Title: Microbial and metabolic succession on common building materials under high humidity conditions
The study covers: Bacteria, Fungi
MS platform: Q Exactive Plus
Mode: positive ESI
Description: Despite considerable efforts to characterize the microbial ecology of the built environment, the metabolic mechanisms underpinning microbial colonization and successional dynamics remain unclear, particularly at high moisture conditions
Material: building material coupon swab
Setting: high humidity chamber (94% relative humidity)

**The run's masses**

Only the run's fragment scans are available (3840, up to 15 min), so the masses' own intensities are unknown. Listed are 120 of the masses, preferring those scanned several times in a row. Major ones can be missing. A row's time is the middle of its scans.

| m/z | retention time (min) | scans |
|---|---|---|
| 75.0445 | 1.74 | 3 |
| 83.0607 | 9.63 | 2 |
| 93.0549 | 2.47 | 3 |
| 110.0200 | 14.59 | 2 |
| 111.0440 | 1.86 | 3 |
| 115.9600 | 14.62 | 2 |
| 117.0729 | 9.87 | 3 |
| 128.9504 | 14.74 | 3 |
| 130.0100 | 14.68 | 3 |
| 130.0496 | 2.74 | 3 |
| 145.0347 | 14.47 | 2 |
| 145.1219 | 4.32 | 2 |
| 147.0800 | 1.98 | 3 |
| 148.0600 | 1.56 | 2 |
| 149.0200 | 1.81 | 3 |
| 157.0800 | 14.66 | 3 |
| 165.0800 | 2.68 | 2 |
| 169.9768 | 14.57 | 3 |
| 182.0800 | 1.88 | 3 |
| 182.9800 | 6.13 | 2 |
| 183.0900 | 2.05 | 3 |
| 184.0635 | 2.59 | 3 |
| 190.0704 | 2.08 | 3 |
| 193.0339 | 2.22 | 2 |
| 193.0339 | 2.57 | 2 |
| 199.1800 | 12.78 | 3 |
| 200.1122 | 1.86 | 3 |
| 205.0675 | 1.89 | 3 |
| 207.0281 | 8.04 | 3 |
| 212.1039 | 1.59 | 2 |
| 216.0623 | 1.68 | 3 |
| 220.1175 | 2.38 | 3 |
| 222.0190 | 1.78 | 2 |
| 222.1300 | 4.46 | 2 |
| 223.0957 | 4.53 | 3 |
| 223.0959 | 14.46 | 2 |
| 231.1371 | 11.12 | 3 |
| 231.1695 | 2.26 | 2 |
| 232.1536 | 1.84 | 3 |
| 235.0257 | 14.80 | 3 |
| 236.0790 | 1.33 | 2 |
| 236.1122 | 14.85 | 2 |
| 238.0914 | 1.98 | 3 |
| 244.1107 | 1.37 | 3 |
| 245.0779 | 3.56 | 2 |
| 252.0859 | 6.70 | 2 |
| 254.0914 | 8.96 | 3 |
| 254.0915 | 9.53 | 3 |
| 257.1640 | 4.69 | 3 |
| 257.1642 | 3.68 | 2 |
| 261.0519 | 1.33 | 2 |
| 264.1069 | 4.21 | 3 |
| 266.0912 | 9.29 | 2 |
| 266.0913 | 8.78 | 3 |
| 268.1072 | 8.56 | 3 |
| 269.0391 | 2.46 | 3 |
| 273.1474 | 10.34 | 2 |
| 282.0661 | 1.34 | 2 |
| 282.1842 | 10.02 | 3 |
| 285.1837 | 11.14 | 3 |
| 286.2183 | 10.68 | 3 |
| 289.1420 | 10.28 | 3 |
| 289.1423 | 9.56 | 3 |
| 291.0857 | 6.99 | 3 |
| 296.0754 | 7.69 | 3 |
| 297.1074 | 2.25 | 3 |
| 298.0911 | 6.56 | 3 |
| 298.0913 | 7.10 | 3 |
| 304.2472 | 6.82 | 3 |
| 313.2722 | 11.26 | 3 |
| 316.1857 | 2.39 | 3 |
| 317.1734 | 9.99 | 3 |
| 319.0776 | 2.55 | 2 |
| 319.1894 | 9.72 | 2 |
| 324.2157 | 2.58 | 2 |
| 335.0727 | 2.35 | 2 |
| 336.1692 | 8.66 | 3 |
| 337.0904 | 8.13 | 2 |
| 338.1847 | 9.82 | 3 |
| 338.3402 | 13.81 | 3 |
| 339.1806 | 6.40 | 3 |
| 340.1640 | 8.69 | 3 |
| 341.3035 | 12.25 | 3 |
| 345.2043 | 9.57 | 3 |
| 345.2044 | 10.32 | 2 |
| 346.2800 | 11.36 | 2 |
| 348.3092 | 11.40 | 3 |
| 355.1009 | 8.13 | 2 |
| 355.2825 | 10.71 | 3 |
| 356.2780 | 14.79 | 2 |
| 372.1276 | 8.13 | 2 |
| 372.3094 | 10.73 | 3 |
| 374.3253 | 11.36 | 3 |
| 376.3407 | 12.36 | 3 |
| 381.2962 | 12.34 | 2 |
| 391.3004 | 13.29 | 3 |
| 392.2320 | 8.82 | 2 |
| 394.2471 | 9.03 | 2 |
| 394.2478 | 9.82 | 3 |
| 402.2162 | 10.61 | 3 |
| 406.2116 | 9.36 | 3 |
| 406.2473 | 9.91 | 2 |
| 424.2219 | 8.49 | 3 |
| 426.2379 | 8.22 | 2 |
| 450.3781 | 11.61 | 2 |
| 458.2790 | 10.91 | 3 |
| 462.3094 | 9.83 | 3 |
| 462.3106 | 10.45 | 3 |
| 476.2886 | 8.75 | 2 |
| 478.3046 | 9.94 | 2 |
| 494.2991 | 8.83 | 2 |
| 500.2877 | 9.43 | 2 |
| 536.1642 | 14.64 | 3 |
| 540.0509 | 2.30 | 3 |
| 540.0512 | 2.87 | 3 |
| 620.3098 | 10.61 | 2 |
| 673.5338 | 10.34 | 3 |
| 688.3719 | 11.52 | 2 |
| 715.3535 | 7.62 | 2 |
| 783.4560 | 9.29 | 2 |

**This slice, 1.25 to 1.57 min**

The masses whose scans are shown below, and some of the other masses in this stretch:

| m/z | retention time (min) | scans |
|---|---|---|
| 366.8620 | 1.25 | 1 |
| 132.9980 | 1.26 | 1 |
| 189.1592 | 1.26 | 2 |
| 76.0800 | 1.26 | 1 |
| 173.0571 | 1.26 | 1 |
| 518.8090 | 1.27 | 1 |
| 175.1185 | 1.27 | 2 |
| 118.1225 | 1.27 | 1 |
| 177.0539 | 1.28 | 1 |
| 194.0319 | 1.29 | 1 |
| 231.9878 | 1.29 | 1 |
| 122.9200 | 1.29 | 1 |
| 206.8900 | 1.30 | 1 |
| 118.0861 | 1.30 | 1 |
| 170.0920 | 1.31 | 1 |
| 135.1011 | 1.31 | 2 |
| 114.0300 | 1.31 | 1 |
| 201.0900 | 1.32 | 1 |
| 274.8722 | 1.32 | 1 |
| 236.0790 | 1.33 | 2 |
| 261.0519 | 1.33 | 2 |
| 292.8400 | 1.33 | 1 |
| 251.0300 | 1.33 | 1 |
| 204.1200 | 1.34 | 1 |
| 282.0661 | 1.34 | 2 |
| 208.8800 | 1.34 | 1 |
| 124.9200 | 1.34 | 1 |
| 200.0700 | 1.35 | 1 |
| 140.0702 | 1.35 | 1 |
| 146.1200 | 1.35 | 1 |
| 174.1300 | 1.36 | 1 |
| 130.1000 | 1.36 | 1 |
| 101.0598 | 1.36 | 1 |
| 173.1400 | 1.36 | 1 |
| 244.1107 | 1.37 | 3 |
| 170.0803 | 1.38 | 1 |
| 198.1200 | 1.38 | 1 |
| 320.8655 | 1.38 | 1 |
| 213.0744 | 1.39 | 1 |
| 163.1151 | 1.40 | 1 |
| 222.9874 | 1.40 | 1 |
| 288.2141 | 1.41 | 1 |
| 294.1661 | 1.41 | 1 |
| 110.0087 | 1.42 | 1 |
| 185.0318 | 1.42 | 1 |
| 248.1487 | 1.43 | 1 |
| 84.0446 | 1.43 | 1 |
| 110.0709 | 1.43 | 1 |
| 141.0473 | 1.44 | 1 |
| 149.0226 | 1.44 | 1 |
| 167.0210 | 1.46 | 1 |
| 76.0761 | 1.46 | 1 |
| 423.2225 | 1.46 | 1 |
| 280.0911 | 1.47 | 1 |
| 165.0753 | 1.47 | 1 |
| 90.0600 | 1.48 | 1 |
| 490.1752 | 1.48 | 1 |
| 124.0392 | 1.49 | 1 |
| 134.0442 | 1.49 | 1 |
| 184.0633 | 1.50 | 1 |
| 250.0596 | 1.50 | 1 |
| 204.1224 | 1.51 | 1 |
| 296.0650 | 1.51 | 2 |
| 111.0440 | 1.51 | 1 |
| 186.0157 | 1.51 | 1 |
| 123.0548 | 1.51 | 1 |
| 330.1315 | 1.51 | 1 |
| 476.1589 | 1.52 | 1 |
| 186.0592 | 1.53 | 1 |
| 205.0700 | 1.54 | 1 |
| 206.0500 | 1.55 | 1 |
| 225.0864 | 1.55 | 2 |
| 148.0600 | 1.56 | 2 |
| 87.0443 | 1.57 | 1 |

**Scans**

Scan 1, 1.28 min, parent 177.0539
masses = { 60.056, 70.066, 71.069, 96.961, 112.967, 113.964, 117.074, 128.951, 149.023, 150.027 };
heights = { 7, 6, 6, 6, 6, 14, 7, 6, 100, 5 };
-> [M+H-H2O]+ of C10H10O4, probably Monoethyl phthalate, CCOC(=O)c1ccccc1C(=O)O.
Structure candidates for C10H10O4 [M+H-H2O]+, most likely first:
  0.73 Monoethyl phthalate, CCOC(=O)c1ccccc1C(=O)O
  0.27 other
Annotated peaks:
  149.023 = C8H5O3+ (C2H4 lost)

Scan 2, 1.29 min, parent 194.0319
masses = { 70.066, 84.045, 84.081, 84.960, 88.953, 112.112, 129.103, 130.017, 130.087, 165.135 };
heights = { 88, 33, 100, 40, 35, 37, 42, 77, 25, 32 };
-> Precursor loses CH2O2 + H2O to 130.017. Small ions: 84.045 C4H6NO+.

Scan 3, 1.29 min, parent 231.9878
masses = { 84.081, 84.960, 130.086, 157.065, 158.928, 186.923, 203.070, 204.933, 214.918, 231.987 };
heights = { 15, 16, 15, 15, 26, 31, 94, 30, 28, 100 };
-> No confident match or formula.

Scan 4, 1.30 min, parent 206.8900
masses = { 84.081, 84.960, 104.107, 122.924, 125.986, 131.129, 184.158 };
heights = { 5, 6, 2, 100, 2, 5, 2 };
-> Likely inorganic or metal-containing ion.

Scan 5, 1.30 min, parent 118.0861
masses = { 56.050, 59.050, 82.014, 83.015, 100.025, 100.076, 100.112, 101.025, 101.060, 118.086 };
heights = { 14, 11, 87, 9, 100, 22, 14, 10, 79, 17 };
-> The ion is C5H12NO2+.

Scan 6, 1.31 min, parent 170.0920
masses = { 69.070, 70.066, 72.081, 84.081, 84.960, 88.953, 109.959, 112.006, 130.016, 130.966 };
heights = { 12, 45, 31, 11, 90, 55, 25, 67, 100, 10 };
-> Best ion formula, uncertain: C7H12N3O2+. Some main peaks are unassigned, so the spectrum may be mixed.

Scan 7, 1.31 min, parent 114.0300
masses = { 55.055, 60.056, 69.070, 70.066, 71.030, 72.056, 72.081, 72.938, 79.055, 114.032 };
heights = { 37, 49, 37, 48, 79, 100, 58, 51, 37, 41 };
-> Unknown.

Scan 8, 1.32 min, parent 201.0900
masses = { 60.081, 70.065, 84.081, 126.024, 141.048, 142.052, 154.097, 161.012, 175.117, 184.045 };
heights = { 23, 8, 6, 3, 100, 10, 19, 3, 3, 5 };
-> Best ion formula, uncertain: C5H17N2O4S+. Another ion of the same compound would help confirm this.

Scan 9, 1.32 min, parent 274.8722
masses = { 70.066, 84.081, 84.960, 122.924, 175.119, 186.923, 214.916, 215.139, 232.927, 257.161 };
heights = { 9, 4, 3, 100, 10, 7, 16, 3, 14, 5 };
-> Likely inorganic or metal-containing ion.

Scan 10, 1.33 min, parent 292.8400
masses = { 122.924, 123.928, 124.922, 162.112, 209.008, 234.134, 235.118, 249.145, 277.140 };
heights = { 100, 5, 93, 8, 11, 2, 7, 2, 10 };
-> Likely inorganic or metal-containing ion.

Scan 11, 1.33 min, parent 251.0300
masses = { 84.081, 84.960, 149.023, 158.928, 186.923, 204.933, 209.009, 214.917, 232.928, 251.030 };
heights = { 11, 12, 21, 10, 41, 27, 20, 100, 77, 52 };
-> Likely inorganic or metal-containing ion.

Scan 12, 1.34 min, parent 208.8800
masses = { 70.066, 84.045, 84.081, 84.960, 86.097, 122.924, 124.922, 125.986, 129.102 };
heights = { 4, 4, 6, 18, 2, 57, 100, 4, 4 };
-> Likely inorganic or metal-containing ion.

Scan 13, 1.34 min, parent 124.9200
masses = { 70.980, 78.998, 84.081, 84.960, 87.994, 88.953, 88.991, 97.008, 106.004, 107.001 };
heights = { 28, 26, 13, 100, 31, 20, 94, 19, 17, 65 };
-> No annotation.

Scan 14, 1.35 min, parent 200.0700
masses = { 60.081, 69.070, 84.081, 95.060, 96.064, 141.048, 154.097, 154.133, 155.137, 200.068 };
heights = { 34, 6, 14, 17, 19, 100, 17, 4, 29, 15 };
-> Small ions: 95.060 C5H7N2+, 69.070 C5H9+, 60.081 C3H10N+.

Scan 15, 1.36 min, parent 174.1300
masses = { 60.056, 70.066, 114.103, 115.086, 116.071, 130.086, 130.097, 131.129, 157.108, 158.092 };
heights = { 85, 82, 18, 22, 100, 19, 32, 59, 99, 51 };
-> Small ions: 70.066 C4H8N+.

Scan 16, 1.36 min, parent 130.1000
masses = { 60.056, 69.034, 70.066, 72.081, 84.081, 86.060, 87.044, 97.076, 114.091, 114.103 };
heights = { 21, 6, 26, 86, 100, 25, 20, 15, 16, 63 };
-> Small ions: 87.044 C4H7O2+, 70.066 C4H8N+, 69.034 C4H5O+.

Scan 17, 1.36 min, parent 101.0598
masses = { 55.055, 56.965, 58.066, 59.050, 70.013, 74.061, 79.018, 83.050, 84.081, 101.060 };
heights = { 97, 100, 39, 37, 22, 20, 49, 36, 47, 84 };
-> Precursor loses H2O to 83.050, C2H2O to 59.050, CH2O2 to 55.055. Small ions: 83.050 C5H7O+, 59.050 C3H7O+, 55.055 C4H7+.

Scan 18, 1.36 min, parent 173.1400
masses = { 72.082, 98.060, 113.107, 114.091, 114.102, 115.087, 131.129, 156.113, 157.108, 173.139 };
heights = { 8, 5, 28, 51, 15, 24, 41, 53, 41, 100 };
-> [M+H]+ of C7H16N4O, probably Acetylagmatine, CC(=O)NCCCCNC(=N)N. Class: Carboxylic acids and derivatives.
Structure candidates for C7H16N4O [M+H]+, most likely first:
  0.74 Acetylagmatine, CC(=O)NCCCCNC(=N)N
  0.26 other
Annotated peaks:
  72.082 = C4H10N+
  98.060 = C5H8NO+ (C2H9N3 lost)
  113.107 = C6H13N2+ (CH4N2O lost)
  114.091 = C6H12NO+ from *CCCCNC(C)=O
  114.102 = C5H12N3+ from *CCCCNC(=N)N
  115.087 = C5H11N2O+ (C2H6N2 lost)
  131.129 = C5H15N4+ (C2H2O lost)
  156.113 = C7H14N3O+ (NH3 lost)
  157.108 = C6H13N4O+ (CH4 lost)
  173.139 = precursor

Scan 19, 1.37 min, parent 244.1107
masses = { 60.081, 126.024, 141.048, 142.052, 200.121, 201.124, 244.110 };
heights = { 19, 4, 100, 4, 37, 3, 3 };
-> [M+H]+ of C10H17N3O2S, probably S-methyl-ergothioneine, CSc1ncc(CC(C(=O)[O-])[N+](C)(C)C)[nH]1. Class: Carboxylic acids and derivatives.
Structure candidates for C10H17N3O2S [M+H]+, most likely first:
  0.72 S-methyl-ergothioneine, CSc1ncc(CC(C(=O)[O-])[N+](C)(C)C)[nH]1
  0.28 other
Annotated peaks:
  60.081 = C3H10N+ protonated trimethylamine
  141.048 = C6H9N2S+
  200.121 = C9H18N3S+ (CO2 lost)
  244.110 = precursor

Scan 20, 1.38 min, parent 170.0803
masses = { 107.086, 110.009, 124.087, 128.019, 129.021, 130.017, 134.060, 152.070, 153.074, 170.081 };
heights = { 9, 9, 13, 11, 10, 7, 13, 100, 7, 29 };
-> Ion C8H12NO3+, likely [M+H]+ of C8H11NO3; structure open.
Structure candidates for C8H11NO3 [M+H]+, most likely first:
  0.29 pyridoxine, Cc1ncc(CO)c(CO)c1O
  0.71 other
Annotated peaks:
  134.060 = C8H8NO+ (2 H2O lost)
  152.070 = C8H10NO2+ (H2O lost)
  170.081 = precursor

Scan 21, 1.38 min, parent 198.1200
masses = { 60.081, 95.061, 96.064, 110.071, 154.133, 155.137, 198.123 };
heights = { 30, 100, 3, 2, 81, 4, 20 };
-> Small ions: 60.081 C3H10N+.

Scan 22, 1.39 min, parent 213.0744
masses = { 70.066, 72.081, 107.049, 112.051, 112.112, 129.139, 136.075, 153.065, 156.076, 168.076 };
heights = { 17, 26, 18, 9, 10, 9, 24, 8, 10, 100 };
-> Small ions: 168.076 C7H10N3O2+, 156.076 C6H10N3O2+, 107.049 C7H7O+, 70.066 C4H8N+.

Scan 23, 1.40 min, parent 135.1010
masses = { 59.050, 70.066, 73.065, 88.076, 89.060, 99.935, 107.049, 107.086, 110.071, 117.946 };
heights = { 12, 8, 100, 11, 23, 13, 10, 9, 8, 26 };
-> [M+H]+ of C6H14O3, probably 2-(2-Ethoxyethoxy)ethanol, CCOCCOCCO. Class: Organooxygen compounds.
Structure candidates for C6H14O3 [M+H]+, most likely first:
  0.76 2-(2-Ethoxyethoxy)ethanol, CCOCCOCCO
  0.24 other
Annotated peaks:
  59.050 = C3H7O+ (C3H8O2 lost)
  73.065 = C4H9O+ from *CCOCC
  89.060 = C4H9O2+ (C2H6O lost)

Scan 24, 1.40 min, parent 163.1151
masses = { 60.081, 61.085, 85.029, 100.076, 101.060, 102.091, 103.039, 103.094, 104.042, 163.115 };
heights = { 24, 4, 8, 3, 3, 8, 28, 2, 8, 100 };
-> The ion is C7H16NO3+. The selected precursor is its M+1 isotope peak.

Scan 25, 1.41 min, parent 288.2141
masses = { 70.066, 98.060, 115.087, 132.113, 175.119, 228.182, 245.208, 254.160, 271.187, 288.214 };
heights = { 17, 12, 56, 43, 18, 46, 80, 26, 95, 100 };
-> Ion C11H26N7O2+, likely [M+H]+ of C11H25N7O2; structure open. Class: Carboxylic acids and derivatives.
Annotated peaks:
  70.066 = C4H8N+
  98.060 = C5H8NO+
  115.087 = C5H11N2O+
  132.113 = C5H14N3O+
  175.119 = C6H15N4O2+
  228.182 = C10H22N5O+ (CH4N2O lost)
  245.208 = C10H25N6O+ (HNCO lost)
  271.187 = C11H23N6O2+ (NH3 lost)
  288.214 = precursor

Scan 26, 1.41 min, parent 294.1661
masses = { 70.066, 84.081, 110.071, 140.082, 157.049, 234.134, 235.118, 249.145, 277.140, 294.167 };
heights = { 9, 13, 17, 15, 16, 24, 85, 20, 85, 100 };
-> Ion C12H20N7O2+, likely [M+H]+ of C12H19N7O2; structure open.
Structure candidates for C12H19N7O2 [M+H]+, most likely first:
  0.20 N=C(N)NCCCC1NC(=O)C(Cc2cnc[nH]2)NC1=O (in silico)
  0.80 other
Annotated peaks:
  70.066 = C4H8N+
  84.081 = C5H10N+
  110.071 = C5H8N3+
  140.082 = C6H10N3O+
  234.134 = C11H16N5O+ (CH4N2O lost)
  235.118 = C11H15N4O2+ (CH5N3 lost)
  249.145 = C11H17N6O+ (CH3NO lost)
  277.140 = C12H17N6O2+ (NH3 lost)
  294.167 = precursor

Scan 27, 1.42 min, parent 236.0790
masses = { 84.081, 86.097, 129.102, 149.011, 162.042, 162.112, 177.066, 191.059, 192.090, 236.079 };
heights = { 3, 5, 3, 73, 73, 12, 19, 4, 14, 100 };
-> Best ion formula, uncertain: C9H15KN3O2+. Another ion of the same compound would help confirm this.
Annotated peaks:
  84.081 = C5H10N+
  86.097 = C5H12N+
  129.102 = C6H13N2O+
  149.011 = C5H6KN2O+ (C4H9NO lost)
  162.042 = C6H9KN3+ (C3H6O2 lost)
  192.090 = C8H15KN3+ (CO2 lost)
  236.079 = precursor

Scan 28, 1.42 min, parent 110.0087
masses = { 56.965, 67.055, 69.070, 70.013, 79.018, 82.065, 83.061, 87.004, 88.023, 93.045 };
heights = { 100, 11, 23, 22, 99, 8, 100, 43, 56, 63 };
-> Unassigned.

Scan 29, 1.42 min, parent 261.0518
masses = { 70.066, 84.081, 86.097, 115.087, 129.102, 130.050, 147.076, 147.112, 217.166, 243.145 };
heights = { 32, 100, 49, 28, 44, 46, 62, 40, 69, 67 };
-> Small ions: 147.076 C5H11N2O3+.

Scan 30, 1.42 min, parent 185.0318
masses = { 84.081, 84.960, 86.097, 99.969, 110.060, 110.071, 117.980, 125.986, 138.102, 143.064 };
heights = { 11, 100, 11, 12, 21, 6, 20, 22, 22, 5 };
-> Best ion formula, uncertain: C5H10KN2O3+. Another ion of the same compound would help confirm this. Some main peaks are unassigned, so the spectrum may be mixed.

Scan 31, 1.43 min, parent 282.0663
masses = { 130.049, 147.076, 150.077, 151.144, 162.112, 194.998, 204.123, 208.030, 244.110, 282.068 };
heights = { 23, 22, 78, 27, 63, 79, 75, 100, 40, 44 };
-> Appears at about the same time as scan 19, and the two masses fit one molecule, C10H17N3O2S, as [M+H]+ there and [M+K]+ here. That would make the ion C10H17KN3O2S+.

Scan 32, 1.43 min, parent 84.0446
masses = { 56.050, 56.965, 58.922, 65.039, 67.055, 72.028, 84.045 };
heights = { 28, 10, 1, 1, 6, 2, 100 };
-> The ion is C4H6NO+. May be an in-source fragment.
Annotated peaks:
  56.050 = C3H6N+ (CO lost)
  84.045 = precursor

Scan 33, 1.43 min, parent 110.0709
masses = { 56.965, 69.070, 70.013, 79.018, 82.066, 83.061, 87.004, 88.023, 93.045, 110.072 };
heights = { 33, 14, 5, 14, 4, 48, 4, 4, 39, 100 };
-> The ion is C5H8N3+. May be an in-source fragment.
Annotated peaks:
  83.061 = C4H7N2+ (HCN lost)
  93.045 = C5H5N2+ (NH3 lost)
  110.072 = precursor

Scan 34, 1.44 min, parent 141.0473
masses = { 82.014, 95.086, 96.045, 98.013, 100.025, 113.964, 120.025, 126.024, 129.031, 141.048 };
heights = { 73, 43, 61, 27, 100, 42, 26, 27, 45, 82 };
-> No annotation.

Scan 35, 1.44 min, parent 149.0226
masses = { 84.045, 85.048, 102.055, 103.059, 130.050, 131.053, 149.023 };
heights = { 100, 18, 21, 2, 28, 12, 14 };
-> Best ion formula, uncertain: C8H5O3+. May be an in-source fragment. Some main peaks are unassigned, so the spectrum may be mixed.

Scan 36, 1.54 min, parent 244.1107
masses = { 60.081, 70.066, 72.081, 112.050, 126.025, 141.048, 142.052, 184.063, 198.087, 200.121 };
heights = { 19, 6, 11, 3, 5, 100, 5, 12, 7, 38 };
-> [M+H]+ of C10H17N3O2S, probably S-methyl-ergothioneine, CSc1ncc(CC(C(=O)[O-])[N+](C)(C)C)[nH]1. Class: Carboxylic acids and derivatives.
Structure candidates for C10H17N3O2S [M+H]+, most likely first:
  0.70 S-methyl-ergothioneine, CSc1ncc(CC(C(=O)[O-])[N+](C)(C)C)[nH]1
  0.30 other
Annotated peaks:
  60.081 = C3H10N+ protonated trimethylamine
  70.066 = C4H8N+
  72.081 = C4H10N+
  141.048 = C6H9N2S+
  200.121 = C9H18N3S+ (CO2 lost)

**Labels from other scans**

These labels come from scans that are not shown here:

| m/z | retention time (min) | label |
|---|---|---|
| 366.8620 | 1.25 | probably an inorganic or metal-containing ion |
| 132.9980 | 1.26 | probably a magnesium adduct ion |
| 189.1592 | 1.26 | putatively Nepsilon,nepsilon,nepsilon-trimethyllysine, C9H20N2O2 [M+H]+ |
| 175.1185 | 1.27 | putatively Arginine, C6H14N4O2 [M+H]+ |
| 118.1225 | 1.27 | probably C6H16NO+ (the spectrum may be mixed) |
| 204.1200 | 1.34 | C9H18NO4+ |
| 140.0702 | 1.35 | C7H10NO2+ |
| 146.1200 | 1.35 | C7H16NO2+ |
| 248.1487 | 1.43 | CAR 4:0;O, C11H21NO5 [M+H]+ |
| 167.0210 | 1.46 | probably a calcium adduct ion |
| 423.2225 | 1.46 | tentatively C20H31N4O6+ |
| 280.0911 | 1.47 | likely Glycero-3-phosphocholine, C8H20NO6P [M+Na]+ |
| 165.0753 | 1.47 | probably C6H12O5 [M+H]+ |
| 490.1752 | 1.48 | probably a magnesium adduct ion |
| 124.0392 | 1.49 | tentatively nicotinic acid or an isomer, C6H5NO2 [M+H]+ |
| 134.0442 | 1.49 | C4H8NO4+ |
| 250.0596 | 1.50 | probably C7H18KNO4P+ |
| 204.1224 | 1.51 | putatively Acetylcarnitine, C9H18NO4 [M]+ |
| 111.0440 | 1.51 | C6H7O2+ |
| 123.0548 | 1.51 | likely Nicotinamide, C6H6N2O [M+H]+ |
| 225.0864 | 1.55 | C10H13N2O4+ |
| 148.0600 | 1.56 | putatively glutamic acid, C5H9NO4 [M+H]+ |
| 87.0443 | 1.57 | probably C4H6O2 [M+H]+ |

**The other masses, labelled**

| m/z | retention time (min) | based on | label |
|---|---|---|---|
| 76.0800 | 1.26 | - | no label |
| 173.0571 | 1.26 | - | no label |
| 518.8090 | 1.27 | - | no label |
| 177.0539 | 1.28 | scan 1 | likely Monoethyl phthalate, C10H10O4 [M+H-H2O]+, usually a lab contaminant |
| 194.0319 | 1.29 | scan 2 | no label |
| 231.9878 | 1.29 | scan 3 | no label |
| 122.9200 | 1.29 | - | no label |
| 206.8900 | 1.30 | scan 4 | probably an inorganic or metal-containing ion |
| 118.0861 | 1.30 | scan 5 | probably C5H12NO2+ |
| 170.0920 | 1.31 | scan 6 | tentatively C7H12N3O2+ (the spectrum may be mixed) |
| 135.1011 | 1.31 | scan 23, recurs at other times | likely 2-(2-Ethoxyethoxy)ethanol, C6H14O3 [M+H]+, usually a lab contaminant (perhaps background, or a peak's tail) |
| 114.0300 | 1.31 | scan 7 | no label |
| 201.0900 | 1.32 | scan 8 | tentatively C5H17N2O4S+ |
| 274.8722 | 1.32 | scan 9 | probably an inorganic or metal-containing ion |
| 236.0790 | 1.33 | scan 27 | tentatively C9H15KN3O2+ |
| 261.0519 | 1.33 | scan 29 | no label |
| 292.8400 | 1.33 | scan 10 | probably an inorganic or metal-containing ion |
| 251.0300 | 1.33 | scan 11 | probably an inorganic or metal-containing ion |
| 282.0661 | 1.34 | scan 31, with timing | probably [M+K]+ of the molecule that gives 244.1107 (likely S-methyl-ergothioneine) |
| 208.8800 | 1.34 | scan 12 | probably an inorganic or metal-containing ion |
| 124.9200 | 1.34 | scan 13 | no label |
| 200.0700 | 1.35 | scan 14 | no label |
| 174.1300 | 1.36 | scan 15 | no label |
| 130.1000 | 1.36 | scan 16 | no label |
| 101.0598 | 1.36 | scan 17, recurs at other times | no label (perhaps background, or a peak's tail) |
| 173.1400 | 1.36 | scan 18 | likely Acetylagmatine, C7H16N4O [M+H]+ |
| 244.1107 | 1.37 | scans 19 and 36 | likely S-methyl-ergothioneine, C10H17N3O2S [M+H]+ |
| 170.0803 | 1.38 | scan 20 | probably C8H11NO3 [M+H]+ |
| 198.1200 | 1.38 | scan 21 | no label |
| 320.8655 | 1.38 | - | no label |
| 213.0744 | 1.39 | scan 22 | no label |
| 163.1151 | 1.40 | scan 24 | perhaps an isotope peak of C7H16NO3+ |
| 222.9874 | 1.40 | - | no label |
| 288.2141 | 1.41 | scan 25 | probably C11H25N7O2 [M+H]+ |
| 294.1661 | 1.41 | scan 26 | probably C12H19N7O2 [M+H]+ |
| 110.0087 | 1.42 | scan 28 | no label |
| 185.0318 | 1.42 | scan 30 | tentatively C5H10KN2O3+ (the spectrum may be mixed) |
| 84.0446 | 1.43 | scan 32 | C4H6NO+ |
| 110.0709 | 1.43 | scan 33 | probably C5H8N3+ |
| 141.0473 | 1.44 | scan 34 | no label |
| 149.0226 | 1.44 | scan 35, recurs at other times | tentatively C8H5O3+ (the spectrum may be mixed) (perhaps background, or a peak's tail) |
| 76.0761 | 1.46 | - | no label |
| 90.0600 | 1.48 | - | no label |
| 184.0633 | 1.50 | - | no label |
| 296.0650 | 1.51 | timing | probably [M+K]+ of the molecule that gives 280.0911 (likely Glycero-3-phosphocholine) |
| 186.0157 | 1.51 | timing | probably [M+K]+ of the molecule that gives 148.0600 (putatively glutamic acid) |
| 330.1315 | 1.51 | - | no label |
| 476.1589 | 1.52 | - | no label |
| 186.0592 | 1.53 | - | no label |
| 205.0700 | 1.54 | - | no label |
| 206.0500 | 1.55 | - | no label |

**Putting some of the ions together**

- At 1.37 min, 2 masses probably come from one molecule, likely S-methyl-ergothioneine (C10H17N3O2S): 244.1107 [M+H]+ and 282.0661 [M+K]+.
- At 1.47 min, 2 masses probably come from one molecule, likely Glycero-3-phosphocholine (C8H20NO6P): 280.0911 [M+Na]+ and 296.0650 [M+K]+.
- At 1.56 min, 2 masses probably come from one molecule, putatively glutamic acid (C5H9NO4): 148.0600 [M+H]+ and 186.0157 [M+K]+.